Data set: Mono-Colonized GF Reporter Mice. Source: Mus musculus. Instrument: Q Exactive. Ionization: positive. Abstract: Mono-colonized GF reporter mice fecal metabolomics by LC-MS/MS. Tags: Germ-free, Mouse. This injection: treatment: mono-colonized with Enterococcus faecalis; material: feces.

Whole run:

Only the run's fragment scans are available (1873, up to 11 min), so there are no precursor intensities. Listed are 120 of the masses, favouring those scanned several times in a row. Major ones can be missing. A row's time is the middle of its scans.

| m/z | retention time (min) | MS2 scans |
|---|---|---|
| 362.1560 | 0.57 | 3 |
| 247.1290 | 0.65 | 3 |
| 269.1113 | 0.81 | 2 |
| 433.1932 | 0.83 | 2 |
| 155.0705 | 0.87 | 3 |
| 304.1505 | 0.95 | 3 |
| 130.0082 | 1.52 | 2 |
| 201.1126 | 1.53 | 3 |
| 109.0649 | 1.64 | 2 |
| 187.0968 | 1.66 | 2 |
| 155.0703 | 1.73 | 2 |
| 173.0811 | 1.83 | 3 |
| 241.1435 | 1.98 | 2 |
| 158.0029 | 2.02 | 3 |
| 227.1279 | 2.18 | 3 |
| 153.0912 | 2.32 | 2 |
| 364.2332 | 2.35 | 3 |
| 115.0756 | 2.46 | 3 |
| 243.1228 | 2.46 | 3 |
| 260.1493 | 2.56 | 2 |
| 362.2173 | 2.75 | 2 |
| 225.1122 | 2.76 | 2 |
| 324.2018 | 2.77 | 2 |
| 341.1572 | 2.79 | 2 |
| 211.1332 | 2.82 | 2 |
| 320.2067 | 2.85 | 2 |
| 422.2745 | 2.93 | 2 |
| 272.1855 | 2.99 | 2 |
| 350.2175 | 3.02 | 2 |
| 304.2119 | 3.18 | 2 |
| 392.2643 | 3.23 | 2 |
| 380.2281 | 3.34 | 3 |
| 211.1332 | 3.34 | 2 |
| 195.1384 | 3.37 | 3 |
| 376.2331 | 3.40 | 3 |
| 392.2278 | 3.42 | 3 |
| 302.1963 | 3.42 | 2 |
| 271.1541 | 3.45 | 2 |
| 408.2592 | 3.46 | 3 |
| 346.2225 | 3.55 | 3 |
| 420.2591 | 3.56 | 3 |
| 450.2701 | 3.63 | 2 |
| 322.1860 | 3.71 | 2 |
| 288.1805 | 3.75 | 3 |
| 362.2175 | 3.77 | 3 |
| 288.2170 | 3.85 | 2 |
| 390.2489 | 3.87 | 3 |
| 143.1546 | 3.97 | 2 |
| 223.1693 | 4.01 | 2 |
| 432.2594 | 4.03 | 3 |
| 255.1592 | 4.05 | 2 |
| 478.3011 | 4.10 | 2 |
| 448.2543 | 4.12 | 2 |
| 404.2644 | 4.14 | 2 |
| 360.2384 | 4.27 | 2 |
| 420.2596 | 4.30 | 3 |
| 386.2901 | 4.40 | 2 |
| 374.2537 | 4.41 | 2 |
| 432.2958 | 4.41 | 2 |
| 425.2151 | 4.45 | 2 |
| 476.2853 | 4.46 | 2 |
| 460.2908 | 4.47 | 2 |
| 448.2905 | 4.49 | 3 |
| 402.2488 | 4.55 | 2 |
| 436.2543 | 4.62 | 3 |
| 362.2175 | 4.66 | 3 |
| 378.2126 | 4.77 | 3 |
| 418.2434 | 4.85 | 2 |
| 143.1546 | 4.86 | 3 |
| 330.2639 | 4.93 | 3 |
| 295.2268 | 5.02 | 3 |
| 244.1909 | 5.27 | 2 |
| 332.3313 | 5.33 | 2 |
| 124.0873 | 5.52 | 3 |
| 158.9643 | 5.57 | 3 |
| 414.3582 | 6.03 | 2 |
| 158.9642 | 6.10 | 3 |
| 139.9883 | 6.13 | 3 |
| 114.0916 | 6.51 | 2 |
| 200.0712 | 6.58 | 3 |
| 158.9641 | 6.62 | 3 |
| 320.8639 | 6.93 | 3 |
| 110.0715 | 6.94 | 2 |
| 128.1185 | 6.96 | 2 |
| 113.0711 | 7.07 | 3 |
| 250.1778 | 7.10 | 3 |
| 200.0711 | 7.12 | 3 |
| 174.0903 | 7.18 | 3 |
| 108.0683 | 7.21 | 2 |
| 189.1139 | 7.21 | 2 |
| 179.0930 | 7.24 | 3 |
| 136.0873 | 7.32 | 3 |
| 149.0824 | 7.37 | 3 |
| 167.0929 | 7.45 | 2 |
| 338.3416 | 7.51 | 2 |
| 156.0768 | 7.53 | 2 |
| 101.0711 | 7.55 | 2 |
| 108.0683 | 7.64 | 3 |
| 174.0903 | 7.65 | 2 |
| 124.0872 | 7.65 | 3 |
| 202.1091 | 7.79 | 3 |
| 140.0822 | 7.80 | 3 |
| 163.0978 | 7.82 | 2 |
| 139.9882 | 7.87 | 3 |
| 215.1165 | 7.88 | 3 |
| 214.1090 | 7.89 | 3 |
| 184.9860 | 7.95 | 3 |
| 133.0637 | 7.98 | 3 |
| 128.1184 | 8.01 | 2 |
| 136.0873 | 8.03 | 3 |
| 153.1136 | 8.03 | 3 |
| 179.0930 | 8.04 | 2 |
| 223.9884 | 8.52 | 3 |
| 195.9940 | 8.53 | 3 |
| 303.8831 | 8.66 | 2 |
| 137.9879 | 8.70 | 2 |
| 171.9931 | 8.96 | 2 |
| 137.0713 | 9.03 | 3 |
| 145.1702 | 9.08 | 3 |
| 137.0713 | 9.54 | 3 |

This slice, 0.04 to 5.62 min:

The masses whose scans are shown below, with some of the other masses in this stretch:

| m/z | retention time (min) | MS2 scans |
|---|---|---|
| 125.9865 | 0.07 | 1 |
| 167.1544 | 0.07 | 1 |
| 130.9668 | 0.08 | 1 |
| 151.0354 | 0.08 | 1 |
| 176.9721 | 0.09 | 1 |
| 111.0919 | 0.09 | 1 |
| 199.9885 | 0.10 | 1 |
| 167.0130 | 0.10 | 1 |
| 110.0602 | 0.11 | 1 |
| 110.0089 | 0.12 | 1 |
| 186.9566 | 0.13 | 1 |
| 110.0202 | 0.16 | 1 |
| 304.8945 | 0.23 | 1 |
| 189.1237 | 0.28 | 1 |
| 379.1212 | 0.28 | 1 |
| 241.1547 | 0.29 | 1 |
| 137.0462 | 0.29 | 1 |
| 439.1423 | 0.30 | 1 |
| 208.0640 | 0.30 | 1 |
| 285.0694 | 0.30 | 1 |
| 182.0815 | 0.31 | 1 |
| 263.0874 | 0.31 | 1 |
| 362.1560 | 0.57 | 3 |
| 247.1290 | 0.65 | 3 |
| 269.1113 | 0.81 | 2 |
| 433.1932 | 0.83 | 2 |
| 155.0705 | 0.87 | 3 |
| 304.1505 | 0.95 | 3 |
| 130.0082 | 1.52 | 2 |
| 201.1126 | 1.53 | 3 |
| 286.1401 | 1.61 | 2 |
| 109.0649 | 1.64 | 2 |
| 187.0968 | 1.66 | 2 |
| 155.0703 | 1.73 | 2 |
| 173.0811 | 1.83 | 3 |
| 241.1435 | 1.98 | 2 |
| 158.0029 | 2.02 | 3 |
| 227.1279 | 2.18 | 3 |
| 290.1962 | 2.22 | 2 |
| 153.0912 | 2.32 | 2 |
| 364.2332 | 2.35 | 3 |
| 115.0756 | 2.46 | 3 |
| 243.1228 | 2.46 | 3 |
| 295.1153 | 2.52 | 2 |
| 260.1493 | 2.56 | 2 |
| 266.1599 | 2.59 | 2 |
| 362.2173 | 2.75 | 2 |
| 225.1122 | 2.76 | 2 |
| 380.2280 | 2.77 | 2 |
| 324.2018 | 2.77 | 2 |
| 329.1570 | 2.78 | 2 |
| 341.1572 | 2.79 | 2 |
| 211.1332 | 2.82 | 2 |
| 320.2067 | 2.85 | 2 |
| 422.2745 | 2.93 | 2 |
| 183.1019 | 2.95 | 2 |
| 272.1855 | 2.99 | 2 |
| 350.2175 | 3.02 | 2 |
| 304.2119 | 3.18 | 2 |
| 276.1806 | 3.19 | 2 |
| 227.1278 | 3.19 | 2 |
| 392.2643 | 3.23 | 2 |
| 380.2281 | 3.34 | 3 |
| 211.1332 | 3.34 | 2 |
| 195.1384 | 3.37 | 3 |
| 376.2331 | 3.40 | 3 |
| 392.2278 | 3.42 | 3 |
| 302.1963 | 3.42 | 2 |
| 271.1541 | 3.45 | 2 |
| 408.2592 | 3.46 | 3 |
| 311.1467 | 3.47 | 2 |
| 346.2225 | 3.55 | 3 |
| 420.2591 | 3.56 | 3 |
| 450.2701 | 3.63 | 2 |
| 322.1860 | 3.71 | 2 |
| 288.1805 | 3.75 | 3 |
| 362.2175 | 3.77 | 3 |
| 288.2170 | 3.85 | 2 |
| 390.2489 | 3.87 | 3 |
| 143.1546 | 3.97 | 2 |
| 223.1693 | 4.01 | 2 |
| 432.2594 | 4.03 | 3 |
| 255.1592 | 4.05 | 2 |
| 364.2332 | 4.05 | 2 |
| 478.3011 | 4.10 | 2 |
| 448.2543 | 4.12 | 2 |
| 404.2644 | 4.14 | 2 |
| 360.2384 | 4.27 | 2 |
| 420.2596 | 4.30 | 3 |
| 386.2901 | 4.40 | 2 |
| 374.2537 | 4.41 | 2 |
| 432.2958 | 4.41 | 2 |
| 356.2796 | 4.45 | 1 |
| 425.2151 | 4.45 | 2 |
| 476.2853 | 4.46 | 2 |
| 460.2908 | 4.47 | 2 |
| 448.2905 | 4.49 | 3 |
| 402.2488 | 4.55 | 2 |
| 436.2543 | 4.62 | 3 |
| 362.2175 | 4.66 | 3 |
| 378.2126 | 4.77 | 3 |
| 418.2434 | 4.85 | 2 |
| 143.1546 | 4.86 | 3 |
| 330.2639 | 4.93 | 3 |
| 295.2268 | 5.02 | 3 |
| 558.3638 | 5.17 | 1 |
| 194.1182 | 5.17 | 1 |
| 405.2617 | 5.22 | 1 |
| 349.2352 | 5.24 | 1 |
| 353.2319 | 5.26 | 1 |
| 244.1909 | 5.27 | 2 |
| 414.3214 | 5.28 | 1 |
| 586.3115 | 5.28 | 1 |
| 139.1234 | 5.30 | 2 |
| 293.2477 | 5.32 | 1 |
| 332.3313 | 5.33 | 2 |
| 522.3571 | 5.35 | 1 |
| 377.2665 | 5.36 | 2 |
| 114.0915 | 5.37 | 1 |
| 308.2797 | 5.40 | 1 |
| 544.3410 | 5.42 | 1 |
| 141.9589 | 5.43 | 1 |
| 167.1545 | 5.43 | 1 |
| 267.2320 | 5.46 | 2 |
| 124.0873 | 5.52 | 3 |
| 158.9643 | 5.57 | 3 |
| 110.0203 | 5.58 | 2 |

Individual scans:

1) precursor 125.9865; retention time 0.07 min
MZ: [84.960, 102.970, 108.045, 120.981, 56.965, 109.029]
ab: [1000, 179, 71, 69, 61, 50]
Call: Reads as calcium adduct ion (CaC3H4NO2+). Confidence 0.65.

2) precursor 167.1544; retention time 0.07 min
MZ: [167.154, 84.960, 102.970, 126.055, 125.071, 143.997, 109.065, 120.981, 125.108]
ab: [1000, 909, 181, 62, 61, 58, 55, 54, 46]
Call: Best ion formula, uncertain: C10H19N2+. This spectrum alone may not be enough to confirm it. Much of the strong signal is not assigned to this ion.

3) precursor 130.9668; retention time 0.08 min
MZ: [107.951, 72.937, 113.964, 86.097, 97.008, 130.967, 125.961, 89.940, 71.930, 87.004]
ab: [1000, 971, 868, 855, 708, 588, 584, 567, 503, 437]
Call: Reads as iron adduct ion (FeC2H5NO2+). Confidence 0.97.

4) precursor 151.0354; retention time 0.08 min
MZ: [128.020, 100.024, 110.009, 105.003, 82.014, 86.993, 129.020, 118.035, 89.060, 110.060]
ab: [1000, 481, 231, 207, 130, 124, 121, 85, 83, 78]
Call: Reads as magnesium adduct ion (MgC5H7N2O2+). Confidence 0.79.

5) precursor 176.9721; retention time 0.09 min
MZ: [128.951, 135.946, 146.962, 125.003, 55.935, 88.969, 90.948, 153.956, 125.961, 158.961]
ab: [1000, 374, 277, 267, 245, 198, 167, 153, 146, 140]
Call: Reads as inorganic or metal-containing ion. Confidence 0.80.

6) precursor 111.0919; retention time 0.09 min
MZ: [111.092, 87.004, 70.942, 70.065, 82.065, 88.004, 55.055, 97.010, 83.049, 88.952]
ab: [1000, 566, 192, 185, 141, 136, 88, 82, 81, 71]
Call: Best ion formula, uncertain: C6H11N2+. This spectrum alone may not be enough to confirm it.

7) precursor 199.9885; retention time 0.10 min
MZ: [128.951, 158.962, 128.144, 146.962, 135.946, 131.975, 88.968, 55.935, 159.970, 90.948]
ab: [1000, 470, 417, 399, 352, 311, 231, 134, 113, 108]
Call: Reads as inorganic or metal-containing ion. Confidence 0.80.

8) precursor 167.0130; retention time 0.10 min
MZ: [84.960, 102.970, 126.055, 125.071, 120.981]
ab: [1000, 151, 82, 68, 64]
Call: Reads as inorganic or metal-containing ion. Confidence 0.80.

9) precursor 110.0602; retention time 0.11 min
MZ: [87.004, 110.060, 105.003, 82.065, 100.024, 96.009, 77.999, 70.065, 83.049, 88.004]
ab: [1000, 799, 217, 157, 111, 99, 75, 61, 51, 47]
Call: The ion is C6H8NO+. A better scan would help confirm this. Much of the strong signal is not assigned to this ion.

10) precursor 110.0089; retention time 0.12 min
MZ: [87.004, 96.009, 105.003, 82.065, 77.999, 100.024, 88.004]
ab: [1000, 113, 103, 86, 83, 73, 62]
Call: Reads as magnesium adduct ion (MgC3H4NO2+). Confidence 0.94.

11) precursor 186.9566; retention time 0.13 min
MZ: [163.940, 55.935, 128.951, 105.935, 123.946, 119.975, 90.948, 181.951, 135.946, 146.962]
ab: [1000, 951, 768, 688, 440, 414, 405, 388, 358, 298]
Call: Reads as inorganic or metal-containing ion. Confidence 0.80.

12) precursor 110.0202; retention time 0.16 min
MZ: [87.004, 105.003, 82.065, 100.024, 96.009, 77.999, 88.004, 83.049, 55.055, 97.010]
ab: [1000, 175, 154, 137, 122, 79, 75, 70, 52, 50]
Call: Reads as inorganic or metal-containing ion. Confidence 0.91.

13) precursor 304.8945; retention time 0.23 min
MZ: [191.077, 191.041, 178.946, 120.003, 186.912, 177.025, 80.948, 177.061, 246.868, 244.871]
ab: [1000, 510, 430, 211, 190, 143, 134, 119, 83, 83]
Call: Reads as inorganic or metal-containing ion. A better scan would help confirm this. Confidence 0.67.

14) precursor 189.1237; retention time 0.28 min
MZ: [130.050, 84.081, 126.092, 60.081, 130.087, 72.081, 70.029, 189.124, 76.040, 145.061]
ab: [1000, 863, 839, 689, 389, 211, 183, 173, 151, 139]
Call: Ion C8H17N2O3+, likely [M+H]+ of C8H16N2O3; structure open. Confidence 0.76.
Structure candidates for C8H16N2O3 [M+H]+, most likely first: N-alpha-acetyllysine, CC(=O)NC(CCCCN)C(=O)O 0.09; CC(C)NC(=O)CCC(N)C(=O)O 0.03; none of these 0.88
Fragment ions: 60.081 = C3H10N+; 70.029 = C3H4NO+; 72.081 = C4H10N+; 76.040 = C2H6NO2+; 84.081 = C5H10N+; 126.092 = C7H12NO+ loss of CH5NO2; 130.050 = C5H8NO3+ loss of C3H9N; 130.087 = C6H12NO2+ loss of C2H5NO; 145.061 = C5H9N2O3+ loss of C3H8; 189.124 = C8H17N2O3+ precursor

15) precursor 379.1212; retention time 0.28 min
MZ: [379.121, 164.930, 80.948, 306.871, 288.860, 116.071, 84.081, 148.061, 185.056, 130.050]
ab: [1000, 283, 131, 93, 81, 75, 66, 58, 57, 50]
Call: By mass alone: 130.050 C5H8NO3+, 116.071 C5H10NO2+, 84.081 C5H10N+. No confident formula. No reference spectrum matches.

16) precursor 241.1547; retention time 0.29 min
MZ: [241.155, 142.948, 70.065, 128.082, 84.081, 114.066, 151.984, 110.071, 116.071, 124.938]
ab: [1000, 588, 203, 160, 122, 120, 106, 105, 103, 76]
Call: Best ion formula, uncertain: C12H21N2O3+. A better scan would help confirm this.

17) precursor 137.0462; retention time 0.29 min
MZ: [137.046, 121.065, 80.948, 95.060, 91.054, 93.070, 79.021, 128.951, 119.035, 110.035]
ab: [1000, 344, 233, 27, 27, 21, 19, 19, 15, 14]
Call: The ion is C5H5N4O+. A better scan would help confirm this.

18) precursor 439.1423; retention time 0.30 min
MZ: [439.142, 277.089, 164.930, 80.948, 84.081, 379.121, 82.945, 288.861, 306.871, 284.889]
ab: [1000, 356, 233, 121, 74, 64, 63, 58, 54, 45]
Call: Precursor loses C2H4O2 to 379.121, C6H10O5 to 277.089. By mass alone: 84.081 C5H10N+. No confident formula. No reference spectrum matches.

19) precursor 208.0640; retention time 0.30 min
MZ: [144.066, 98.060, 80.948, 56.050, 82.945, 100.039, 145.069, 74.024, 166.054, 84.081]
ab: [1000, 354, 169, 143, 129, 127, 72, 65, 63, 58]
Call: Tentatively N-Acetylmethionine sulfoxide, CC(=O)NC(CCS(C)=O)C(=O)O (C7H13NO4S, [M+H]+). Confidence 0.65.
Structure candidates for C7H13NO4S [M+H]+, most likely first: N-Acetylmethionine sulfoxide, CC(=O)NC(CCS(C)=O)C(=O)O 0.65; none of these 0.35
Fragment ions: 56.050 = C3H6N+; 74.024 = C2H4NO2+; 84.081 = C5H10N+; 98.060 = C5H8NO+; 100.039 = C4H6NO2+; 144.066 = C6H10NO3+ loss of CH4OS; 166.054 = C5H12NO3S+ loss of C2H2O

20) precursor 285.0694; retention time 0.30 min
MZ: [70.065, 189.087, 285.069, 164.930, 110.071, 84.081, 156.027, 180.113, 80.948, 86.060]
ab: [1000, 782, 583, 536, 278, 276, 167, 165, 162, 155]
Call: Tentatively Asp-Glu, NC(CC(=O)O)C(=O)NC(CCC(=O)O)C(=O)O or a related isomer (C9H14N2O7, [M+Na]+). Confidence 0.56.
Fragment ions: 70.065 = C4H8N+; 84.081 = C5H10N+; 86.060 = C4H8NO+; 156.027 = C4H7NNaO4+; 189.087 = C7H13N2O4+ loss of C2HNaO3; 285.069 = C9H14N2NaO7+ precursor

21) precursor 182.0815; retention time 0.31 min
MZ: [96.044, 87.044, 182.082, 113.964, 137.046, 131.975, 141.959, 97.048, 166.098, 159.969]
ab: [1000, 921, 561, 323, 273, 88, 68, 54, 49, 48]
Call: Tentatively Tyrosine, NC(Cc1ccc(O)cc1)C(=O)O or a related isomer (C9H11NO3, [M+H]+). A better scan would help confirm this. Confidence 0.58.
Structure candidates for C9H11NO3 [M+H]+, most likely first: Tyrosine, NC(Cc1ccc(O)cc1)C(=O)O 0.13; none of these 0.87
Fragment ions: 87.044 = C4H7O2+ loss of C5H5NO; 96.044 = C5H6NO+ loss of C4H6O2; 182.082 = C9H12NO3+ precursor

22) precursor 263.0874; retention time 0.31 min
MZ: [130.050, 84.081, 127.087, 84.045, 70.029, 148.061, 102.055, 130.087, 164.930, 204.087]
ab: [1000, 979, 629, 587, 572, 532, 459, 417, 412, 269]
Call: Comes out with scan 20, and together they fit one molecule, C9H14N2O7, as [M+Na]+ there and [M+H]+ here. Tentatively Asp-Glu, NC(CC(=O)O)C(=O)NC(CCC(=O)O)C(=O)O or a related isomer (C9H14N2O7, [M+H]+). Confidence 0.67.
Fragment ions: 70.029 = C3H4NO+; 84.045 = C4H6NO+; 84.081 = C5H10N+; 102.055 = C4H8NO2+; 127.087 = C6H11N2O+; 130.050 = C5H8NO3+; 130.087 = C6H12NO2+; 148.061 = C5H10NO4+; 204.087 = C8H14NO5+ loss of CHNO2

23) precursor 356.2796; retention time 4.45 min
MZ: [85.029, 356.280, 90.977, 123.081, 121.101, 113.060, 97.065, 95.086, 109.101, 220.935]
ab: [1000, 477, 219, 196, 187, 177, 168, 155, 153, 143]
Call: acylcarnitine; CAR 13:1; C20H37NO4; [M+H]+.
Fragment ions: 85.029 = C4H5O2+; 95.086 = C7H11+; 97.065 = C6H9O+; 109.101 = C8H13+; 113.060 = C6H9O2+; 356.280 = C20H38NO4+ precursor

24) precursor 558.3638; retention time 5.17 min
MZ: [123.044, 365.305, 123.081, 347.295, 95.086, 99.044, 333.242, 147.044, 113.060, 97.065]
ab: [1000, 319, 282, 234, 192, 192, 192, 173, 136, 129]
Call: Best ion formula, uncertain: C29H52NO9+. Confidence 0.75.
Fragment ions: 95.086 = C7H11+; 97.065 = C6H9O+; 99.044 = C5H7O2+; 113.060 = C6H9O2+; 123.044 = C7H7O2+; 147.044 = C9H7O2+; 333.242 = C21H33O3+; 347.295 = C23H39O2+; 365.305 = C23H41O3+

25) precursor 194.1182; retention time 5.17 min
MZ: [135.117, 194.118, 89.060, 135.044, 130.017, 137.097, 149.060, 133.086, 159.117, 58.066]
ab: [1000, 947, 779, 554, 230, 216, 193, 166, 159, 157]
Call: Best ion formula, uncertain: C11H16NO2+. A better scan would help confirm this. Confidence 0.78.
Structure candidates, most likely first: (3-carboxyphenyl)methyl-trimethylazanium, C[N+](C)(C)Cc1cccc(C(=O)O)c1 as [M]+ 0.24; (4-carboxyphenyl)methyl-trimethylazanium, C[N+](C)(C)Cc1ccc(C(=O)O)cc1 as [M]+ 0.13; 1,3-Benzodioxolylbutanamine, CCC(N)Cc1ccc2c(c1)OCO2 as [M+H]+ 0.05; none of these 0.58
Fragment ions: 58.066 = C3H8N+; 135.044 = C8H7O2+ loss of C3H9N; 135.117 = C10H15+ loss of CHNO2; 137.097 = C9H13O+ loss of C2H3NO; 149.060 = C9H9O2+ loss of C2H7N; 194.118 = C11H16NO2+ precursor

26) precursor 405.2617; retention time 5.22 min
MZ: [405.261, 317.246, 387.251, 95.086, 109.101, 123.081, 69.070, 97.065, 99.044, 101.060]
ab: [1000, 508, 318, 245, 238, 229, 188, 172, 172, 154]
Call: Ion C22H38NaO5+, likely [M+Na]+ of C22H38O5; structure open. Confidence 0.87.
Fragment ions: 69.070 = C5H9+; 95.086 = C7H11+; 97.065 = C6H9O+; 99.044 = C5H7O2+; 101.060 = C5H9O2+; 109.101 = C8H13+; 317.246 = C19H34NaO2+ loss of C3H4O3; 387.251 = C22H36NaO4+ loss of H2O; 405.261 = C22H38NaO5+ precursor

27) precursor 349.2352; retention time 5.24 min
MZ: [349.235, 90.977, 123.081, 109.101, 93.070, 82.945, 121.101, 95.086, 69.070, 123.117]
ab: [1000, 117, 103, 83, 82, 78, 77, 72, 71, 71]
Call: Ion C19H34NaO4+, likely [M+Na]+ of C19H34O4; structure open. Another ion of the same compound would help confirm this. Confidence 0.79.
Fragment ions: 69.070 = C5H9+; 93.070 = C7H9+; 95.086 = C7H11+; 109.101 = C8H13+; 123.117 = C9H15+; 349.235 = C19H34NaO4+ precursor

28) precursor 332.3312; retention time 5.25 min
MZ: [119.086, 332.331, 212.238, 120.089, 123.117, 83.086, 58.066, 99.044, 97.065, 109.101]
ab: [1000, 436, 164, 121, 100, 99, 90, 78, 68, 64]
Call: Tentatively dodecyl-[(4-ethylphenyl)methyl]-dimethylazanium, CCCCCCCCCCCC[N+](C)(C)Cc1ccc(CC)cc1 or a related isomer (C23H42N, [M]+). Confidence 0.51.
Structure candidates for C23H42N [M]+, most likely first: dodecyl-[(4-ethylphenyl)methyl]-dimethylazanium, CCCCCCCCCCCC[N+](C)(C)Cc1ccc(CC)cc1 0.35; none of these 0.65
Fragment ions: 58.066 = C3H8N+; 83.086 = C6H11+; 109.101 = C8H13+; 119.086 = C9H11+; 123.117 = C9H15+; 212.238 = C14H30N+; 332.331 = C23H42N+ precursor

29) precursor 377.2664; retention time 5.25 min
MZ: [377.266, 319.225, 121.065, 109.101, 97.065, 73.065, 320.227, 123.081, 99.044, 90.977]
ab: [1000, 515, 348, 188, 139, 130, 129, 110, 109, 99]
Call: Ion C21H38NaO4+, likely [M+Na]+ of C21H38O4; structure open. Confidence 0.88.
Fragment ions: 73.065 = C4H9O+; 97.065 = C6H9O+; 99.044 = C5H7O2+; 109.101 = C8H13+; 121.065 = C8H9O+; 319.225 = C18H32NaO3+ loss of C3H6O; 377.266 = C21H38NaO4+ precursor

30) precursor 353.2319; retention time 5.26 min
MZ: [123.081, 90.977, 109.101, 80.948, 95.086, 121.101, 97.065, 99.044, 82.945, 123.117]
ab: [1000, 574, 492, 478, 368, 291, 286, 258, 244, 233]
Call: The ion is C20H33O5+. A better scan would help confirm this. Confidence 0.94.
Fragment ions: 95.086 = C7H11+; 97.065 = C6H9O+; 99.044 = C5H7O2+; 109.101 = C8H13+; 123.117 = C9H15+

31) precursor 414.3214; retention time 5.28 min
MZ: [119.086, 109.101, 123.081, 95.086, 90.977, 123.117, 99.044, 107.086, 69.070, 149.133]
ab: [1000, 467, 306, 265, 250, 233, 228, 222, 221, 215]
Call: Ion C23H44NO5+, likely [M+NH4]+ of C23H40O5; structure open. Confidence 0.74.
Fragment ions: 69.070 = C5H9+; 95.086 = C7H11+; 99.044 = C5H7O2+; 107.086 = C8H11+; 109.101 = C8H13+; 119.086 = C9H11+; 123.117 = C9H15+; 149.133 = C11H17+

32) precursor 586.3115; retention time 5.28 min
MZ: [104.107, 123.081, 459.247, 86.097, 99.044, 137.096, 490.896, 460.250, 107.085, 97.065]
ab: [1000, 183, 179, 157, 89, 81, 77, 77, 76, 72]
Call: By mass alone: 137.096 C9H13O+, 107.085 C8H11+, 104.107 C5H14NO+, 99.044 C5H7O2+, 97.065 C6H9O+, 86.097 C5H12N+. No confident formula. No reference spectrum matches.

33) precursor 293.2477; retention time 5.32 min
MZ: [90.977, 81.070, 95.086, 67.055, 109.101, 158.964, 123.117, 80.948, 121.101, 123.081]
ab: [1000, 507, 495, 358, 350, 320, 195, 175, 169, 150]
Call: The ion is C19H33O2+. Confidence 1.00.
Fragment ions: 67.055 = C5H7+; 81.070 = C6H9+; 95.086 = C7H11+; 109.101 = C8H13+; 123.117 = C9H15+

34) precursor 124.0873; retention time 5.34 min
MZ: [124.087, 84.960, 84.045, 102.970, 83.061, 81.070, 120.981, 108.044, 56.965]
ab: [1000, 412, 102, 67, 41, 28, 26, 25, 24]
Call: Best ion formula, uncertain: C6H10N3+. This spectrum alone may not be enough to confirm it.

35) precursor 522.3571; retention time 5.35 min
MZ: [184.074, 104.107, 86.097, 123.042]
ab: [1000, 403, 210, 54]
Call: lysophosphatidylcholine; LPC 18:1; C26H52NO7P; [M+H]+.
Fragment ions: 86.097 = C5H12N+; 104.107 = C5H14NO+; 184.074 = C5H15NO4P+

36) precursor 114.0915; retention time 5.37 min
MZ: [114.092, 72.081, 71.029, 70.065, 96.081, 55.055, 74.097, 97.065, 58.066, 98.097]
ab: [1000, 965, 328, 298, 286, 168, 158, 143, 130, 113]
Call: Ion C6H12NO+, likely [M+H]+ of C6H11NO; structure open. Confidence 0.87.
Structure candidates for C6H11NO [M+H]+, most likely first: 3-iminohexan-2-one, CCCC(=N)C(C)=O 0.08; 2-Acetylpyrrolidine, CC(=O)C1CCCN1 0.05; 5-iminohexan-2-one, CC(=N)CCC(C)=O 0.03; none of these 0.84
Fragment ions: 55.055 = C4H7+ loss of C2H5NO; 58.066 = C3H8N+ loss of C3H4O; 70.065 = C4H8N+ loss of C2H4O; 72.081 = C4H10N+ loss of C2H2O; 96.081 = C6H10N+ loss of H2O; 97.065 = C6H9O+ loss of NH3; 114.092 = C6H12NO+ precursor

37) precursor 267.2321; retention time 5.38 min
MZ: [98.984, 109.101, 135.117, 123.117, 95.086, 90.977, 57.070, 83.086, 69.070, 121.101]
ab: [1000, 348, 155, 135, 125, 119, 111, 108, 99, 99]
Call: Ion C17H31O2+, likely [M+H]+ of C17H30O2; structure open. Much of the strong signal is not assigned to this ion.

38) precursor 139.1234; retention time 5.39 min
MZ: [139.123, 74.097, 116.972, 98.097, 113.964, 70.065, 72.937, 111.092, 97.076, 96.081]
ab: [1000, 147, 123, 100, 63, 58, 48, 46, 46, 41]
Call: Best ion formula, uncertain: C8H15N2+. This spectrum alone may not be enough to confirm it.

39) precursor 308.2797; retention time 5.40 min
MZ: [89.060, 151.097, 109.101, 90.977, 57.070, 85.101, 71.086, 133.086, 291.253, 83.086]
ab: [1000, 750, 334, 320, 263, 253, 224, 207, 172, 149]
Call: Tentatively 2-[2-(2-decoxyethoxy)ethoxy]ethanol, CCCCCCCCCCOCCOCCOCCO or a related isomer (C16H34O4, [M+NH4]+). Confidence 0.51.
Structure candidates for C16H34O4 [M+NH4]+, most likely first: 2-[2-(2-decoxyethoxy)ethoxy]ethanol, CCCCCCCCCCOCCOCCOCCO 0.37; 2-[2-[2-(7-methylnonoxy)ethoxy]ethoxy]ethanol, CCC(C)CCCCCCOCCOCCOCCO 0.04; none of these 0.59
Fragment ions: 57.070 = C4H9+; 71.086 = C5H11+; 83.086 = C6H11+; 85.101 = C6H13+; 109.101 = C8H13+; 151.097 = C6H15O4+; 291.253 = C16H35O4+ loss of NH3

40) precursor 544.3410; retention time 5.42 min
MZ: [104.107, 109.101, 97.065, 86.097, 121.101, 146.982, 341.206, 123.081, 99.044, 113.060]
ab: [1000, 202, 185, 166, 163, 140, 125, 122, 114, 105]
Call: Comes out with scan 35, and the two masses fit one molecule, C26H52NO7P, as [M+H]+ there and [M+Na]+ here. Going by this scan only: By mass alone: 113.060 C6H9O2+, 109.101 C8H13+, 104.107 C5H14NO+, 99.044 C5H7O2+, 97.065 C6H9O+, 86.097 C5H12N+. No confident formula. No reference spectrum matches.

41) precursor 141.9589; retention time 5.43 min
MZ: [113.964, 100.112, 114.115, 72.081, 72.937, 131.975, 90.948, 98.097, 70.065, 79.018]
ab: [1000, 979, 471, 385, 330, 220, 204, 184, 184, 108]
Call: Precursor loses CO to 113.964. No confident formula. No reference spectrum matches.

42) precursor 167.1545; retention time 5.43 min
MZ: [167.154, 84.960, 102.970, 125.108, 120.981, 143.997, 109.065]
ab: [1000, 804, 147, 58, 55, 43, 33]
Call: Best ion formula, uncertain: C10H19N2+. This spectrum alone may not be enough to confirm it.

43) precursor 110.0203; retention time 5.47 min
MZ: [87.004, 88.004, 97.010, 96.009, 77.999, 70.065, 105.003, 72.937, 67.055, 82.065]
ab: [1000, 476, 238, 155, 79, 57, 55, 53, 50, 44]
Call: Reads as inorganic or metal-containing ion. Confidence 0.91.

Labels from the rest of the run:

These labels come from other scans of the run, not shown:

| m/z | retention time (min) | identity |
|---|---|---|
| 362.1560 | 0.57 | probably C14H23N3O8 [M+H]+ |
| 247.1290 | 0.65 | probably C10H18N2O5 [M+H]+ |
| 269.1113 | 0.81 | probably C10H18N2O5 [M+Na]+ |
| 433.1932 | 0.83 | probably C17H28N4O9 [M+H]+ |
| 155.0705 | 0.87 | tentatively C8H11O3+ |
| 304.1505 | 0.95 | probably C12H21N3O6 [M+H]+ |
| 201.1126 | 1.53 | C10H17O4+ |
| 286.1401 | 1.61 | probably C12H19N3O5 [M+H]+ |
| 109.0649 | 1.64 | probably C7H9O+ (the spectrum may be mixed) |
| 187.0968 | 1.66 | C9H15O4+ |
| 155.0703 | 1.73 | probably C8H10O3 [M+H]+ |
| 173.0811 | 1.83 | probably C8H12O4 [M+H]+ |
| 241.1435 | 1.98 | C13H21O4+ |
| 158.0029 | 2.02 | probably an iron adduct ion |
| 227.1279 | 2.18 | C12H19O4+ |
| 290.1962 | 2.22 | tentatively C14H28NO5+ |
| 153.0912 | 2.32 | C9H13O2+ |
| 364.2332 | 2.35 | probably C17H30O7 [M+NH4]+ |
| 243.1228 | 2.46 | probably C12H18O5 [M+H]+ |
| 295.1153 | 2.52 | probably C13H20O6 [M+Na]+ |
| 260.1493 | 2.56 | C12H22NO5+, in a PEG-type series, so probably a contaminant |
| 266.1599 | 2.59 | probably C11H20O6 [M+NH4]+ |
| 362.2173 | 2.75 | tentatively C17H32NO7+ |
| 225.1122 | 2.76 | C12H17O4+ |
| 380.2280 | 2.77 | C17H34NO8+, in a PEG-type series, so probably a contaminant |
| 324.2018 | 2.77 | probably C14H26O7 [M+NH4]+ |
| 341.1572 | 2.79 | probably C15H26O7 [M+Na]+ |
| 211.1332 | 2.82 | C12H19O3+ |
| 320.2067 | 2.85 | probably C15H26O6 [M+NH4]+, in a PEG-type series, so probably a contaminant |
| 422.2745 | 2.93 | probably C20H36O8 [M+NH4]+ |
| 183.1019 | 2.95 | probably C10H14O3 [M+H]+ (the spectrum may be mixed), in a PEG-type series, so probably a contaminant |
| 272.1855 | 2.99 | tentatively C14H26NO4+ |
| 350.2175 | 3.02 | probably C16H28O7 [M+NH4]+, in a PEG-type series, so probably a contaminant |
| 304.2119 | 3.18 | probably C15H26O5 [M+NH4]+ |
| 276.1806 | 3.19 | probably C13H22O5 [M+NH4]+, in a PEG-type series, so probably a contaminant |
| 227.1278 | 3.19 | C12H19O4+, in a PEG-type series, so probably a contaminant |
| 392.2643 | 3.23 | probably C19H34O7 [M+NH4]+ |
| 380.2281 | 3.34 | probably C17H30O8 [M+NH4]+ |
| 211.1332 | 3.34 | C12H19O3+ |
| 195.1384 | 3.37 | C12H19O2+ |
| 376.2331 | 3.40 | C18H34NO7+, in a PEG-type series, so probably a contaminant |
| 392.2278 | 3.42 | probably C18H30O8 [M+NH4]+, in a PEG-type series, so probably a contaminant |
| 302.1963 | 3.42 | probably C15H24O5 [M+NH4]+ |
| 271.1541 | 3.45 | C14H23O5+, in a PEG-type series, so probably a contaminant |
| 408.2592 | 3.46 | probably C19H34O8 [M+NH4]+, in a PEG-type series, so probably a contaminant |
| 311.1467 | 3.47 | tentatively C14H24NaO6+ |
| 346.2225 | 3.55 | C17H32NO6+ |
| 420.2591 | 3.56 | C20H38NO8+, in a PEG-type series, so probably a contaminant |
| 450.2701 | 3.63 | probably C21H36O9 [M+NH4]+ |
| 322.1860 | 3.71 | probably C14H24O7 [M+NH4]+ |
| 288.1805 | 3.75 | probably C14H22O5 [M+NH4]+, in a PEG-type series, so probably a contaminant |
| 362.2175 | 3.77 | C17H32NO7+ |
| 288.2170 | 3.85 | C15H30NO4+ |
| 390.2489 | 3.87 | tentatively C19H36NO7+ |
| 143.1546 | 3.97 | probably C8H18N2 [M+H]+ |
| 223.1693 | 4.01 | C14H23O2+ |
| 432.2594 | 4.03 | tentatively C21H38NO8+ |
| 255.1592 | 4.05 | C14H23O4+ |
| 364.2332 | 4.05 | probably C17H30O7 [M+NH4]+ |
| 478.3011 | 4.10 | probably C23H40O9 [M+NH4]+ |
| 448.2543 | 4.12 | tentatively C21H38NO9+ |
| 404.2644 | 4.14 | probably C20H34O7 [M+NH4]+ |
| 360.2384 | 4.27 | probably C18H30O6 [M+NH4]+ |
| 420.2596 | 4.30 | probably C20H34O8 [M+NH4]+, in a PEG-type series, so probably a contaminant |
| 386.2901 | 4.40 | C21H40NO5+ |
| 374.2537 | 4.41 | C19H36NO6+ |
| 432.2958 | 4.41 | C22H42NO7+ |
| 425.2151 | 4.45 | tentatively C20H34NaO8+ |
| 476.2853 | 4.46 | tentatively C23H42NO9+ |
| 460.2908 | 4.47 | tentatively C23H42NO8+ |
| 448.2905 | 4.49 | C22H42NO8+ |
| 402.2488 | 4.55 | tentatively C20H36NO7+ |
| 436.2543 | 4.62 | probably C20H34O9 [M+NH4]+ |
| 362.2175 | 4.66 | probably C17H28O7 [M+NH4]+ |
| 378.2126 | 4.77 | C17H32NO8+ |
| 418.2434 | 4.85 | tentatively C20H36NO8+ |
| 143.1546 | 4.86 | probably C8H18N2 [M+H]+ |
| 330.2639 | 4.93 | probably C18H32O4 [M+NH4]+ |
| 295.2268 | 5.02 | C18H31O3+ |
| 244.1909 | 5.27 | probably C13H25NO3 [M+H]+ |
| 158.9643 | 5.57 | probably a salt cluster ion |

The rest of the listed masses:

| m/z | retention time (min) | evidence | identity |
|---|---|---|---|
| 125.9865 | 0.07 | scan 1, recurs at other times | probably a calcium adduct ion (perhaps background, or a peak's tail) |
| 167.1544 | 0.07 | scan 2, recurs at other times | tentatively C10H19N2+ (the spectrum may be mixed) (perhaps background, or a peak's tail) |
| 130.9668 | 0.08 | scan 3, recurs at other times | probably an iron adduct ion (perhaps background, or a peak's tail) |
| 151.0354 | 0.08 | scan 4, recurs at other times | probably a magnesium adduct ion (perhaps background, or a peak's tail) |
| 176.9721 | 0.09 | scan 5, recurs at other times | probably an inorganic or metal-containing ion (perhaps background, or a peak's tail) |
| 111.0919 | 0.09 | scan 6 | tentatively C6H11N2+ |
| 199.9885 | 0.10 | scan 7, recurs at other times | probably an inorganic or metal-containing ion (perhaps background, or a peak's tail) |
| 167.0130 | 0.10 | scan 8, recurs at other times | probably an inorganic or metal-containing ion (perhaps background, or a peak's tail) |
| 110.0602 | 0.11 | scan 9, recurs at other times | probably C6H8NO+ (the spectrum may be mixed) (perhaps background, or a peak's tail) |
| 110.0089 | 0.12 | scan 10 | probably a magnesium adduct ion |
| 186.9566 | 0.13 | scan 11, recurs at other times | probably an inorganic or metal-containing ion (perhaps background, or a peak's tail) |
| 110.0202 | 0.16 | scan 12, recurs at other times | probably an inorganic or metal-containing ion (perhaps background, or a peak's tail) |
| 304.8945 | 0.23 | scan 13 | probably an inorganic or metal-containing ion |
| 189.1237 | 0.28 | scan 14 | probably C8H16N2O3 [M+H]+ |
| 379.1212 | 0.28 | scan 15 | unknown |
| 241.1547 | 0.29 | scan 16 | tentatively C12H21N2O3+ |
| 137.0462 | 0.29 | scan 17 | probably C5H5N4O+ |
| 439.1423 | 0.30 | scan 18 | unknown |
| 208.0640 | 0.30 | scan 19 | tentatively N-Acetylmethionine sulfoxide, C7H13NO4S [M+H]+ |
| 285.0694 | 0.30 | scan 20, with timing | probably [M+Na]+ of the molecule that gives 263.0874 (tentatively Asp-Glu or an isomer) |
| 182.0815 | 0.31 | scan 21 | tentatively Tyrosine or an isomer, C9H11NO3 [M+H]+ |
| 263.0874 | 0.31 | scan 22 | tentatively Asp-Glu or an isomer, C9H14N2O7 [M+H]+ |
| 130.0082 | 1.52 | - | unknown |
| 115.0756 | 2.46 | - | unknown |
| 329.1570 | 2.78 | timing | probably [M+Na]+ of the molecule that gives 324.2018 (C14H26O7) |
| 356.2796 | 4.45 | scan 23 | CAR 13:1, C20H37NO4 [M+H]+ |
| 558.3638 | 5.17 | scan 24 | tentatively C29H52NO9+ |
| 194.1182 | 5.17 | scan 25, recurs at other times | tentatively C11H16NO2+ (perhaps background, or a peak's tail) |
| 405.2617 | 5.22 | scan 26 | probably C22H38O5 [M+Na]+ |
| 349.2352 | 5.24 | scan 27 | probably C19H34O4 [M+Na]+ |
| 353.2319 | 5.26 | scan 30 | probably C20H33O5+ |
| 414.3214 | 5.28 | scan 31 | probably C23H40O5 [M+NH4]+ |
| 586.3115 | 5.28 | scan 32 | unknown |
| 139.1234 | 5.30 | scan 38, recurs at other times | tentatively C8H15N2+ (perhaps background, or a peak's tail) |
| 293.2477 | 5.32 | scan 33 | C19H33O2+ |
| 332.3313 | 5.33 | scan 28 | tentatively dodecyl-[(4-ethylphenyl)methyl]-dimethylazanium or an isomer, C23H42N [M]+, usually a lab contaminant |
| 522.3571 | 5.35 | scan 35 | LPC 18:1, C26H52NO7P [M+H]+ |
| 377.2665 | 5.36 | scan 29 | probably C21H38O4 [M+Na]+ |
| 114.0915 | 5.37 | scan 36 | probably C6H11NO [M+H]+ |
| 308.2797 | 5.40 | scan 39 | tentatively 2-[2-(2-decoxyethoxy)ethoxy]ethanol or an isomer, C16H34O4 [M+NH4]+, usually a lab contaminant |
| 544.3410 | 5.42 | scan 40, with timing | probably [M+Na]+ of the molecule that gives 522.3571 (LPC 18:1) |
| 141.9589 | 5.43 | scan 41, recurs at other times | unknown (perhaps background, or a peak's tail) |
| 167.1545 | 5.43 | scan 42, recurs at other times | tentatively C10H19N2+ (perhaps background, or a peak's tail) |
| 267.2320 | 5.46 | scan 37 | probably C17H30O2 [M+H]+ (the spectrum may be mixed) |
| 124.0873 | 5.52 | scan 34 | tentatively C6H10N3+ |
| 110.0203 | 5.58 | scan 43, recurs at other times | probably an inorganic or metal-containing ion (perhaps background, or a peak's tail) |

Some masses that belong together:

- At 0.31 min, 2 masses probably come from one molecule, tentatively Asp-Glu or an isomer (C9H14N2O7): 263.0874 [M+H]+ and 285.0694 [M+Na]+.
- At 2.77 min, 2 masses probably come from one molecule, C14H26O7: 324.2018 [M+NH4]+ and 329.1570 [M+Na]+.
- At 5.35 min, 2 masses probably come from one molecule, LPC 18:1 (C26H52NO7P): 522.3571 [M+H]+ and 544.3410 [M+Na]+.